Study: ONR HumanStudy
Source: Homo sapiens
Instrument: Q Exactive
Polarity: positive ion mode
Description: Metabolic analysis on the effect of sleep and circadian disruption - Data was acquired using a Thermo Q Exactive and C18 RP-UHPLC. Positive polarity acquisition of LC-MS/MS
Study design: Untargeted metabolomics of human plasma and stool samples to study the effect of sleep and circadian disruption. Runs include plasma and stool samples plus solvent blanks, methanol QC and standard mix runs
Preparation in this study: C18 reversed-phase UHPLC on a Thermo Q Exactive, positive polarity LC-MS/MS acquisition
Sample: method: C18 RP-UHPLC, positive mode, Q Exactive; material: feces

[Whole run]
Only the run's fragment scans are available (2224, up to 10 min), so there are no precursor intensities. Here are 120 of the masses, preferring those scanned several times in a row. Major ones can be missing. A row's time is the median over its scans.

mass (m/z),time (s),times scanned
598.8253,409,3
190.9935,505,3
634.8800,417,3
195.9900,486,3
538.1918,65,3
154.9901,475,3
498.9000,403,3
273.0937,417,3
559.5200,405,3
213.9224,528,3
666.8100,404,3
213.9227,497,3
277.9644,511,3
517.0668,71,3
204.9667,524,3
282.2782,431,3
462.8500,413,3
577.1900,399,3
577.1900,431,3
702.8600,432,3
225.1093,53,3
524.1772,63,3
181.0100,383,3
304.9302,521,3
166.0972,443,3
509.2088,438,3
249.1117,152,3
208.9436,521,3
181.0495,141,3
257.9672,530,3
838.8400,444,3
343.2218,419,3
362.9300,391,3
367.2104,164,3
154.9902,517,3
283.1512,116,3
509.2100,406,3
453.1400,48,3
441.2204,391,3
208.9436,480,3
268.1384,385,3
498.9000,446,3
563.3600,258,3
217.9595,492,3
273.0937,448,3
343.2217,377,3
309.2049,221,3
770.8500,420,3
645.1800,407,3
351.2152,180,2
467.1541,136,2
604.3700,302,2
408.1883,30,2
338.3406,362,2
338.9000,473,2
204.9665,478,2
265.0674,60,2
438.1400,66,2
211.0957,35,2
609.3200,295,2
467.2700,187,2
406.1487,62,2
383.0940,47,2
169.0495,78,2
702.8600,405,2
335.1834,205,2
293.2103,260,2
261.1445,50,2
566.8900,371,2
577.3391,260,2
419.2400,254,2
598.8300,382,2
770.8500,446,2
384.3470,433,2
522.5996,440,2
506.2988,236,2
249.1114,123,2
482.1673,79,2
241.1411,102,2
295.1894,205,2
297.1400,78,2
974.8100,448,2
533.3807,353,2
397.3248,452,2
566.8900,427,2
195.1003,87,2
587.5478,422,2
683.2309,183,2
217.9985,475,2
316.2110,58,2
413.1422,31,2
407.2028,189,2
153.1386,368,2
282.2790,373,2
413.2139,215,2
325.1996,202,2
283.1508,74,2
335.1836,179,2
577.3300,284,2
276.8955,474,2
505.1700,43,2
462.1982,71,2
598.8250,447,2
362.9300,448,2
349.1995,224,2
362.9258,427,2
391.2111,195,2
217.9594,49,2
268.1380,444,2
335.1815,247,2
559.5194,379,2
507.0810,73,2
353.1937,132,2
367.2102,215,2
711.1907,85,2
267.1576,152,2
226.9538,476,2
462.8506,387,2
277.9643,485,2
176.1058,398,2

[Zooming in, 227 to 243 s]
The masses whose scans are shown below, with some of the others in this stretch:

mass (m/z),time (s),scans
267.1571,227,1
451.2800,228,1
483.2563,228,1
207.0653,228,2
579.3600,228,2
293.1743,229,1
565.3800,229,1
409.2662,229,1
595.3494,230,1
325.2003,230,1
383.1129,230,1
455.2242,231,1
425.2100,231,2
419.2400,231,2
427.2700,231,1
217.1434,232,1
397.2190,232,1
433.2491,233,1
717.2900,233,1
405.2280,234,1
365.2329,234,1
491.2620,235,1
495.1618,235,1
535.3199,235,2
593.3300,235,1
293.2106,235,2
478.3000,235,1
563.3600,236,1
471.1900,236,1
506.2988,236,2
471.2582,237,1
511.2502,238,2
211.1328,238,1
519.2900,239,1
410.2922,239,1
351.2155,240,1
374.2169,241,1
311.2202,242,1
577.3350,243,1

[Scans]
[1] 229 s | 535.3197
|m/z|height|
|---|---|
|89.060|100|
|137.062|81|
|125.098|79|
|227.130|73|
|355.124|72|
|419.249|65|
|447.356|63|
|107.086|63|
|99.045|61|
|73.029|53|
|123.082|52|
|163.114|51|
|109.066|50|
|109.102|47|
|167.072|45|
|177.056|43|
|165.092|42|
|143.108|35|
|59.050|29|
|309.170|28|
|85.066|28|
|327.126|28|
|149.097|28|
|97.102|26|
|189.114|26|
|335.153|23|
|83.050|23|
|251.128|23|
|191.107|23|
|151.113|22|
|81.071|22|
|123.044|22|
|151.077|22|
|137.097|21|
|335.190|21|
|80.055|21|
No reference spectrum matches. Formula: undetermined. Low-mass fragments fit 149.097 C10H13O+, 143.108 C8H15O2+, 137.097 C9H13O+, 109.102 C8H13+, 109.066 C7H9O+, 107.086 C8H11+, 99.045 C5H7O2+, 97.102 C7H13+, 89.060 C4H9O2+, 85.066 C5H9O+, 81.071 C6H9+, 73.029 C3H5O2+, 59.050 C3H7O+. Commonly read as 89.060 (polyethylene glycol unit), though other structures fit.

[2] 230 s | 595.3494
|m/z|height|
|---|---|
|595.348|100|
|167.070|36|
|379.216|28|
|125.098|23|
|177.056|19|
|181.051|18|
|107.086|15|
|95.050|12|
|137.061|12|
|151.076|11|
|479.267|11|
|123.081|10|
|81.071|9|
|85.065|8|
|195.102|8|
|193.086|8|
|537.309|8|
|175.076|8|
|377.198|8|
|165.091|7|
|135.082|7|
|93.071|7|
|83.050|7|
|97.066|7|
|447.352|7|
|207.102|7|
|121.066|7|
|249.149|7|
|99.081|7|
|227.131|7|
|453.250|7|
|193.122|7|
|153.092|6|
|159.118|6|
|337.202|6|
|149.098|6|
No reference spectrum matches. Formula: undetermined. Low-mass fragments fit 123.081 C8H11O+, 121.066 C8H9O+, 107.086 C8H11+, 99.081 C6H11O+, 97.066 C6H9O+, 95.050 C6H7O+, 93.071 C7H9+, 83.050 C5H7O+, 81.071 C6H9+.

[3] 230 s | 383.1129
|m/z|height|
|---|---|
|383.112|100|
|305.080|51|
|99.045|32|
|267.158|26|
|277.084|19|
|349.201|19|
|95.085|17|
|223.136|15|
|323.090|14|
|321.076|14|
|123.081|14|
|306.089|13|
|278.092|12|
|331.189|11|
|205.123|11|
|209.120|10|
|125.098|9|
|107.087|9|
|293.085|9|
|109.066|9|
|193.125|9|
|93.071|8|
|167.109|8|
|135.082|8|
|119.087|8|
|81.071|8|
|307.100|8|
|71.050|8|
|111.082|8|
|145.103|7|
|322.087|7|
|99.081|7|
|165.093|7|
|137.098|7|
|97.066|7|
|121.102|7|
Ion C21H19O7+, likely [M+H]+ of C21H18O7; structure open.
Peak formulas, by exact mass: 383.112 precursor; 323.090 C19H15O5+ (C2H4O2 lost); 321.076 C19H13O5+ (C2H6O2 lost); 306.089 C19H14O4+•; 305.080 C19H13O4+ (C2H6O3 lost); 278.092 C18H14O3+•; 277.084 C18H13O3+; 123.081 C8H11O+; 121.102 C9H13+; 119.087 C9H11+; 111.082 C7H11O+; 109.066 C7H9O+; 107.087 C8H11+; 99.081 C6H11O+; 99.045 C5H7O2+; 97.066 C6H9O+; 95.085 C7H11+; 93.071 C7H9+; 81.071 C6H9+; 71.050 C4H7O+

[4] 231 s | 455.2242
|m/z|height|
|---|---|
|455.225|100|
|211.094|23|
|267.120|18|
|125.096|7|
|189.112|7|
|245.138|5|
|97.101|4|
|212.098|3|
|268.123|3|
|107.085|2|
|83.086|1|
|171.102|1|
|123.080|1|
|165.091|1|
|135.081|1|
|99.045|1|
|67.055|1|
Ion formula probably C21H36NaO9+.
Peak formulas, by exact mass: 455.225 precursor; 267.120 C12H20NaO5+; 245.138 C12H21O5+; 211.094 C9H16NaO4+; 189.112 C9H17O4+; 171.102 C9H15O3+; 165.091 C10H13O2+; 135.081 C9H11O+; 125.096 C8H13O+; 123.080 C8H11O+; 107.085 C8H11+; 99.045 C5H7O2+; 97.101 C7H13+; 83.086 C6H11+; 67.055 C5H7+

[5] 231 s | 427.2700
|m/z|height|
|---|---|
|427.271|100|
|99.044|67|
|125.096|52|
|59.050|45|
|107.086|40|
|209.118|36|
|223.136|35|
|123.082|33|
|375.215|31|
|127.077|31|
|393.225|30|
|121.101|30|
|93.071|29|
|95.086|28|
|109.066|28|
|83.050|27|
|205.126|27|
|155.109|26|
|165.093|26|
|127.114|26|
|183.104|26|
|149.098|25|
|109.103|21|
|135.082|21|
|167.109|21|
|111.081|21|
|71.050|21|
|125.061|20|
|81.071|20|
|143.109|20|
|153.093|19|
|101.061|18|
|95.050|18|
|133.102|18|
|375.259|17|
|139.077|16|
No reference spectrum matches. Formula: undetermined. Low-mass fragments fit 121.101 C9H13+, 111.081 C7H11O+, 109.066 C7H9O+, 107.086 C8H11+, 101.061 C5H9O2+, 95.086 C7H11+, 95.050 C6H7O+, 93.071 C7H9+, 83.050 C5H7O+, 81.071 C6H9+, 71.050 C4H7O+, 59.050 C3H7O+.

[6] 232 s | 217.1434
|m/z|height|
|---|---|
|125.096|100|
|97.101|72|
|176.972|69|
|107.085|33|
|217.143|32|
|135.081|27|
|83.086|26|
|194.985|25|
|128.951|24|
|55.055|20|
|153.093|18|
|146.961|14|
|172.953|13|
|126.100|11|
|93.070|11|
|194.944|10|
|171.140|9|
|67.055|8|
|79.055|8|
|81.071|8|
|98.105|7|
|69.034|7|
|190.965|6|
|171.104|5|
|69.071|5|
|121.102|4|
[M+H]+ of C11H20O4; best candidate, uncertain: azelaic acid monoethyl ester, CCOC(=O)CCCCCCCC(=O)O.
Peak formulas, by exact mass: 217.143 precursor; 135.081 C9H11O+; 125.096 C8H13O+ (C3H8O3 lost); 121.102 C9H13+; 107.085 C8H11+; 97.101 C7H13+; 93.070 C7H9+; 83.086 C6H11+; 81.071 C6H9+; 79.055 C6H7+; 69.071 C5H9+; 69.034 C4H5O+; 67.055 C5H7+; 55.055 C4H7+
Candidates for C11H20O4 [M+H]+, with the chance of each: azelaic acid monoethyl ester, CCOC(=O)CCCCCCCC(=O)O 51%; Undecanedioic acid, O=C(O)CCCCCCCCCC(=O)O 3%; other 46%

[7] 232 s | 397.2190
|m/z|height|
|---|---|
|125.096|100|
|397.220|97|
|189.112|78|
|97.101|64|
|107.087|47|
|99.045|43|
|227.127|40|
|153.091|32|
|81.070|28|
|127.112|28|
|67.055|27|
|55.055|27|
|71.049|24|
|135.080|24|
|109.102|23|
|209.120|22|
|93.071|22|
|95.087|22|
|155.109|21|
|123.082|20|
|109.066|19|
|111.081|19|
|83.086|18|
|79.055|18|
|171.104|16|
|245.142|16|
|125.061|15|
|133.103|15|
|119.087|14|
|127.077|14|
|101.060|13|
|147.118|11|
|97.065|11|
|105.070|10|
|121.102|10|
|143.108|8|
Ion formula probably C19H34NaO7+. Another ion of the same compound would help confirm this.
Peak formulas, by exact mass: 397.220 precursor; 227.127 C12H19O4+; 189.112 C9H17O4+; 153.091 C9H13O2+; 135.080 C9H11O+; 127.112 C8H15O+; 125.096 C8H13O+; 121.102 C9H13+; 119.087 C9H11+; 111.081 C7H11O+; 109.102 C8H13+; 109.066 C7H9O+; 107.087 C8H11+; 105.070 C8H9+; 101.060 C5H9O2+; 99.045 C5H7O2+; 97.101 C7H13+; 97.065 C6H9O+; 95.087 C7H11+; 93.071 C7H9+; 83.086 C6H11+; 81.070 C6H9+; 79.055 C6H7+; 71.049 C4H7O+; 67.055 C5H7+; 55.055 C4H7+

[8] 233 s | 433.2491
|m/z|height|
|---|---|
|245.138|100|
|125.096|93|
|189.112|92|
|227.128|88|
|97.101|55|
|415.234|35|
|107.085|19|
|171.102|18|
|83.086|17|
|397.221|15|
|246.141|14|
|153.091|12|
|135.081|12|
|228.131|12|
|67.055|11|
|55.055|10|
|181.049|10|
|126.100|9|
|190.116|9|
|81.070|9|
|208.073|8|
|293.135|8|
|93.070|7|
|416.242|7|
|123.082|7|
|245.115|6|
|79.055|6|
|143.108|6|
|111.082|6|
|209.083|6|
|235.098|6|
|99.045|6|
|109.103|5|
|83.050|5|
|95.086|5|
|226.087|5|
Probably not a sample metabolite as such: magnesium adduct ion, MgC18H39N3O5S+.

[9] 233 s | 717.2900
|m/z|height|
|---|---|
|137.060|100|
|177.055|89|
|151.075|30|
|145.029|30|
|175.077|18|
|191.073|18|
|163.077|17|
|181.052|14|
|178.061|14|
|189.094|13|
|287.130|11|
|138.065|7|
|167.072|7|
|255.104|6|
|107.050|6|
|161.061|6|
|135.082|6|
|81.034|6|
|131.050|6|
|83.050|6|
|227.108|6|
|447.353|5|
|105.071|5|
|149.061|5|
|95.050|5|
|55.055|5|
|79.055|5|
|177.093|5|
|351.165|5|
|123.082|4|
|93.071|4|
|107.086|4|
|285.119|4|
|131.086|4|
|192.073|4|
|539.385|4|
Ion C40H45O12+, likely [M+H]+ of C40H44O12; structure open.
Peak formulas, by exact mass: 351.165 C15H27O9+; 285.119 C10H21O9+; 227.108 C15H15O2+; 177.055 C10H9O3+; 167.072 C9H11O3+; 151.075 C9H11O2+; 149.061 C9H9O2+; 145.029 C9H5O2+; 137.060 C8H9O2+; 135.082 C9H11O+; 131.086 C10H11+; 131.050 C9H7O+; 107.086 C8H11+; 107.050 C7H7O+; 105.071 C8H9+; 95.050 C6H7O+; 93.071 C7H9+; 83.050 C5H7O+; 81.034 C5H5O+; 79.055 C6H7+; 55.055 C4H7+

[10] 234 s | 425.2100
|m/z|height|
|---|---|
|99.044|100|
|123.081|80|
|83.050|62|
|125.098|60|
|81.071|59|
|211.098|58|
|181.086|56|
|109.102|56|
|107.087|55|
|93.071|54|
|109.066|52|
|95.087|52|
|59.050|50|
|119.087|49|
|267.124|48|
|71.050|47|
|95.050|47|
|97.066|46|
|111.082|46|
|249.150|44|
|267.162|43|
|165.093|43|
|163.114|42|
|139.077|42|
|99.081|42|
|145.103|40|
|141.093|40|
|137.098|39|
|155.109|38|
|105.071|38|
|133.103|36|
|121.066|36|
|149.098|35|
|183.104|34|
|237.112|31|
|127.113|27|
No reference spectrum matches. Ranked ion formulas (unconfirmed): C22H34O6P+, score 0.14. Low-mass fragments fit 127.113 C8H15O+, 121.066 C8H9O+, 119.087 C9H11+, 109.066 C7H9O+, 107.087 C8H11+, 105.071 C8H9+, 99.081 C6H11O+, 97.066 C6H9O+, 95.087 C7H11+, 95.050 C6H7O+, 93.071 C7H9+, 83.050 C5H7O+, 81.071 C6H9+, 71.050 C4H7O+, 59.050 C3H7O+.

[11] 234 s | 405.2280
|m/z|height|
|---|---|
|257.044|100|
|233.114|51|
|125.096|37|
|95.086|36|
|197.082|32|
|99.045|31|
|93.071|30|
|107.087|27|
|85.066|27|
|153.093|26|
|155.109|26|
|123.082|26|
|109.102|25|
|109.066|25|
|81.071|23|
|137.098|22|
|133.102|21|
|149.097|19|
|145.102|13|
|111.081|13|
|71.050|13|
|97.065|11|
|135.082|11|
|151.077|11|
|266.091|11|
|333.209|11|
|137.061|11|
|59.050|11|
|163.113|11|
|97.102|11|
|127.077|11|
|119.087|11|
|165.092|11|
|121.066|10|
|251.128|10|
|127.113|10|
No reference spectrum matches. Formula: undetermined. Low-mass fragments fit 151.077 C9H11O2+, 145.102 C11H13+, 127.113 C8H15O+, 121.066 C8H9O+, 119.087 C9H11+, 111.081 C7H11O+, 109.102 C8H13+, 109.066 C7H9O+, 107.087 C8H11+, 99.045 C5H7O2+, 97.102 C7H13+, 95.086 C7H11+, 93.071 C7H9+, 85.066 C5H9O+, 81.071 C6H9+, 71.050 C4H7O+, 59.050 C3H7O+.

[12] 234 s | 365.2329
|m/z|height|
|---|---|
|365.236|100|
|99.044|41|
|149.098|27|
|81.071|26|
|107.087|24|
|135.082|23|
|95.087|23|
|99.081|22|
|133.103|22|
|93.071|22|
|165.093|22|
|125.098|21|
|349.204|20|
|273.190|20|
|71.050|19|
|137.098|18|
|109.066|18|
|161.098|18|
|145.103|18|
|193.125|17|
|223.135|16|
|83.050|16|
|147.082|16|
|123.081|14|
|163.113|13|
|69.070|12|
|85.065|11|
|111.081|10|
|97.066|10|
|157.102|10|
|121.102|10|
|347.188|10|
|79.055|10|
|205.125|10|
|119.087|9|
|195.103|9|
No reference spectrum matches. Formula: undetermined. Low-mass fragments fit 163.113 C11H15O+, 157.102 C12H13+, 123.081 C8H11O+, 121.102 C9H13+, 119.087 C9H11+, 111.081 C7H11O+, 109.066 C7H9O+, 107.087 C8H11+, 99.081 C6H11O+, 97.066 C6H9O+, 95.087 C7H11+, 93.071 C7H9+, 81.071 C6H9+, 79.055 C6H7+, 71.050 C4H7O+, 69.070 C5H9+.

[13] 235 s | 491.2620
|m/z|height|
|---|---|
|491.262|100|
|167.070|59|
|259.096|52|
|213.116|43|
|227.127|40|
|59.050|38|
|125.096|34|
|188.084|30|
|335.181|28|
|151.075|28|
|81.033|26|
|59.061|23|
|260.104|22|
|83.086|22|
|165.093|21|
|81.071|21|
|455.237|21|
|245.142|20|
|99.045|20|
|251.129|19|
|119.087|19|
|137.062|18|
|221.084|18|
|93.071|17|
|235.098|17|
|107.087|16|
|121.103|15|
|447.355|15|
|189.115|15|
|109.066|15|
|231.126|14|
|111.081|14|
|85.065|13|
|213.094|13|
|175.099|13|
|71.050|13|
Ion C25H40NaO8+, likely [M+Na]+ of C25H40O8; structure open. This scan alone may not settle the call.
Peak formulas, by exact mass: 491.262 precursor; 335.181 C17H28NaO5+; 251.129 C14H19O4+; 235.098 C13H15O4+; 227.127 C12H19O4+; 188.084 C12H12O2+•; 167.070 C9H11O3+; 151.075 C9H11O2+; 125.096 C8H13O+; 111.081 C7H11O+; 109.066 C7H9O+; 107.087 C8H11+; 99.045 C5H7O2+; 93.071 C7H9+; 85.065 C5H9O+; 83.086 C6H11+; 81.071 C6H9+; 81.033 C5H5O+; 71.050 C4H7O+; 59.050 C3H7O+

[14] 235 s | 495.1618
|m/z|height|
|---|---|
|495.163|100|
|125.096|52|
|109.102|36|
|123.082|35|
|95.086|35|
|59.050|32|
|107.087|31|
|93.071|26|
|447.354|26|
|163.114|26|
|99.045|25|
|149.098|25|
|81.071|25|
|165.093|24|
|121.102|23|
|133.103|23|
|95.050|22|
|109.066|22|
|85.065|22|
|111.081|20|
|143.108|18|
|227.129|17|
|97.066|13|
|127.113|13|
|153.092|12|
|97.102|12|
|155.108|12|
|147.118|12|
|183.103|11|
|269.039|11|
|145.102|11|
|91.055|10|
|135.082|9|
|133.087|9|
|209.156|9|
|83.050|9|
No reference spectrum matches. Formula: undetermined. Low-mass fragments fit 153.092 C9H13O2+, 145.102 C11H13+, 143.108 C8H15O2+, 135.082 C9H11O+, 127.113 C8H15O+, 121.102 C9H13+, 111.081 C7H11O+, 109.102 C8H13+, 109.066 C7H9O+, 107.087 C8H11+, 99.045 C5H7O2+, 97.102 C7H13+, 97.066 C6H9O+, 95.086 C7H11+, 93.071 C7H9+, 91.055 C7H7+, 83.050 C5H7O+, 81.071 C6H9+, 59.050 C3H7O+. Commonly read as 91.055 (benzyl or tropylium), though other structures fit.

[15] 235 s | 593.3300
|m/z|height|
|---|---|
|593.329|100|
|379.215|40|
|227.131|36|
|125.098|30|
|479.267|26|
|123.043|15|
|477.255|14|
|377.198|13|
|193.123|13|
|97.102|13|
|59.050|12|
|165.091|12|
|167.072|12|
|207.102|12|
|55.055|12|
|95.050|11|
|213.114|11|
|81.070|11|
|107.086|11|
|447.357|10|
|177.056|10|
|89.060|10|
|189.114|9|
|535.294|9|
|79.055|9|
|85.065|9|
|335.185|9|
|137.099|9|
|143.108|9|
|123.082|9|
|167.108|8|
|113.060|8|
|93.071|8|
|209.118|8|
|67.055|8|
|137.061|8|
Ion formula probably C33H45N4O6+. This scan alone may not settle the call.
Peak formulas, by exact mass: 593.329 precursor; 535.294 C30H39N4O5+ (C3H6O lost); 477.255 C32H33N2O2+; 379.215 C22H27N4O2+; 227.131 C15H17NO+•; 213.114 C12H13N4+; 209.118 C12H17O3+; 207.102 C12H15O3+; 193.123 C12H17O2+; 189.114 C10H13N4+; 177.056 C10H9O3+; 167.072 C12H9N+•; 165.091 C10H13O2+; 137.061 C8H9O2+; 123.082 C8H11O+; 123.043 C5H5N3O+•; 113.060 C6H9O2+; 107.086 C8H11+; 97.102 C7H13+; 95.050 C6H7O+; 93.071 C7H9+; 85.065 C5H9O+; 81.070 C6H9+; 79.055 C6H7+; 67.055 C5H7+; 59.050 C3H7O+; 55.055 C4H7+
Candidates for C33H44N4O6 [M+H]+, with the chance of each: Urobilinogen, CCC1=C(C)C(Cc2[nH]c(Cc3[nH]c(CC4NC(=O)C(C)=C4CC)c(C)c3CCC(=O)O)c(CCC(=O)O)c2C)NC1=O 30%; other 70%

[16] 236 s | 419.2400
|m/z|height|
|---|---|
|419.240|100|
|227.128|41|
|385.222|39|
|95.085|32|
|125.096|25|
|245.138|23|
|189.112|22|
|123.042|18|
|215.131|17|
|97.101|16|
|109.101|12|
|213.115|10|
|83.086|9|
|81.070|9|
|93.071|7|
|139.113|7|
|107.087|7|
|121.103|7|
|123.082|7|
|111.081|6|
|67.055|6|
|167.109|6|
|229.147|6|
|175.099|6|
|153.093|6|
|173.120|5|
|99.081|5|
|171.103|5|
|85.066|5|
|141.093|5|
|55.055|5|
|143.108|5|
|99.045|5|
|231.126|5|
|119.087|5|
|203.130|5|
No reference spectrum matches. Formula: undetermined. Low-mass fragments fit 123.082 C8H11O+, 119.087 C9H11+, 111.081 C7H11O+, 109.101 C8H13+, 107.087 C8H11+, 99.081 C6H11O+, 99.045 C5H7O2+, 97.101 C7H13+, 95.085 C7H11+, 93.071 C7H9+, 85.066 C5H9O+, 83.086 C6H11+, 81.070 C6H9+, 67.055 C5H7+, 55.055 C4H7+.

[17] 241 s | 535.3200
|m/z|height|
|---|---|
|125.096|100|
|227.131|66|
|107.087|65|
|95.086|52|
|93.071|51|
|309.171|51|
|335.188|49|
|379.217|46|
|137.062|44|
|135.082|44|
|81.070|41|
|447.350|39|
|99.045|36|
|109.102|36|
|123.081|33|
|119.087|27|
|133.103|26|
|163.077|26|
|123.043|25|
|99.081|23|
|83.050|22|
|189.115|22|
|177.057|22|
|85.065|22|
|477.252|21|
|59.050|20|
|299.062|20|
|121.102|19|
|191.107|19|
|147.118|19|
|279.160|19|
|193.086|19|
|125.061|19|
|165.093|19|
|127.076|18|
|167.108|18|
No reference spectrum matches. Formula: undetermined. Low-mass fragments fit 147.118 C11H15+, 127.076 C7H11O2+, 123.081 C8H11O+, 121.102 C9H13+, 109.102 C8H13+, 107.087 C8H11+, 99.081 C6H11O+, 95.086 C7H11+, 93.071 C7H9+, 81.070 C6H9+, 59.050 C3H7O+.

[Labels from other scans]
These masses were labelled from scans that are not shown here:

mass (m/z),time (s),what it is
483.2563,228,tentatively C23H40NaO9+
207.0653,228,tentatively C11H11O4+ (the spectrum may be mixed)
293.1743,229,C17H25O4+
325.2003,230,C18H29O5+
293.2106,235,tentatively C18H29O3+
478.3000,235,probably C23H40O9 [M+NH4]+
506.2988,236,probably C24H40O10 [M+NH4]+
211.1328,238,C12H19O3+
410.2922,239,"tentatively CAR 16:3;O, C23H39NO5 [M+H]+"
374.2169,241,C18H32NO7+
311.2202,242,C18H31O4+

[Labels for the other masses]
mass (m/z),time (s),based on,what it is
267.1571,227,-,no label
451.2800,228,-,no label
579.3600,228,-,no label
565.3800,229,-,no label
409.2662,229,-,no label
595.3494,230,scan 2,no label
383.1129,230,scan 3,probably C21H18O7 [M+H]+
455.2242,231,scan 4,tentatively C21H36NaO9+
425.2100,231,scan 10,no label
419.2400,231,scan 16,no label
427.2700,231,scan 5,no label
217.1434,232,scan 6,"tentatively azelaic acid monoethyl ester, C11H20O4 [M+H]+"
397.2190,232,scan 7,tentatively C19H34NaO7+
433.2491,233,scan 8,probably a magnesium adduct ion
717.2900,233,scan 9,probably C40H44O12 [M+H]+
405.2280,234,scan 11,no label
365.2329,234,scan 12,no label
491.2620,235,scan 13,probably C25H40O8 [M+Na]+
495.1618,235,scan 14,no label
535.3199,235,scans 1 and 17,no label
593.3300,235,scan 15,tentatively C33H45N4O6+
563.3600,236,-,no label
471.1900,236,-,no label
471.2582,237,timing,probably [M+H-H2O]+ of the molecule that gives 506.2988 (C24H40O10)
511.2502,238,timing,probably [M+Na]+ of the molecule that gives 506.2988 (C24H40O10)
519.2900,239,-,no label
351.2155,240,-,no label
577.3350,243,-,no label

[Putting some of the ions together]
- At 236 s, 3 masses probably come from one molecule, C24H40O10: 506.2988 [M+NH4]+, 511.2502 [M+Na]+ and 471.2582 [M+H-H2O]+.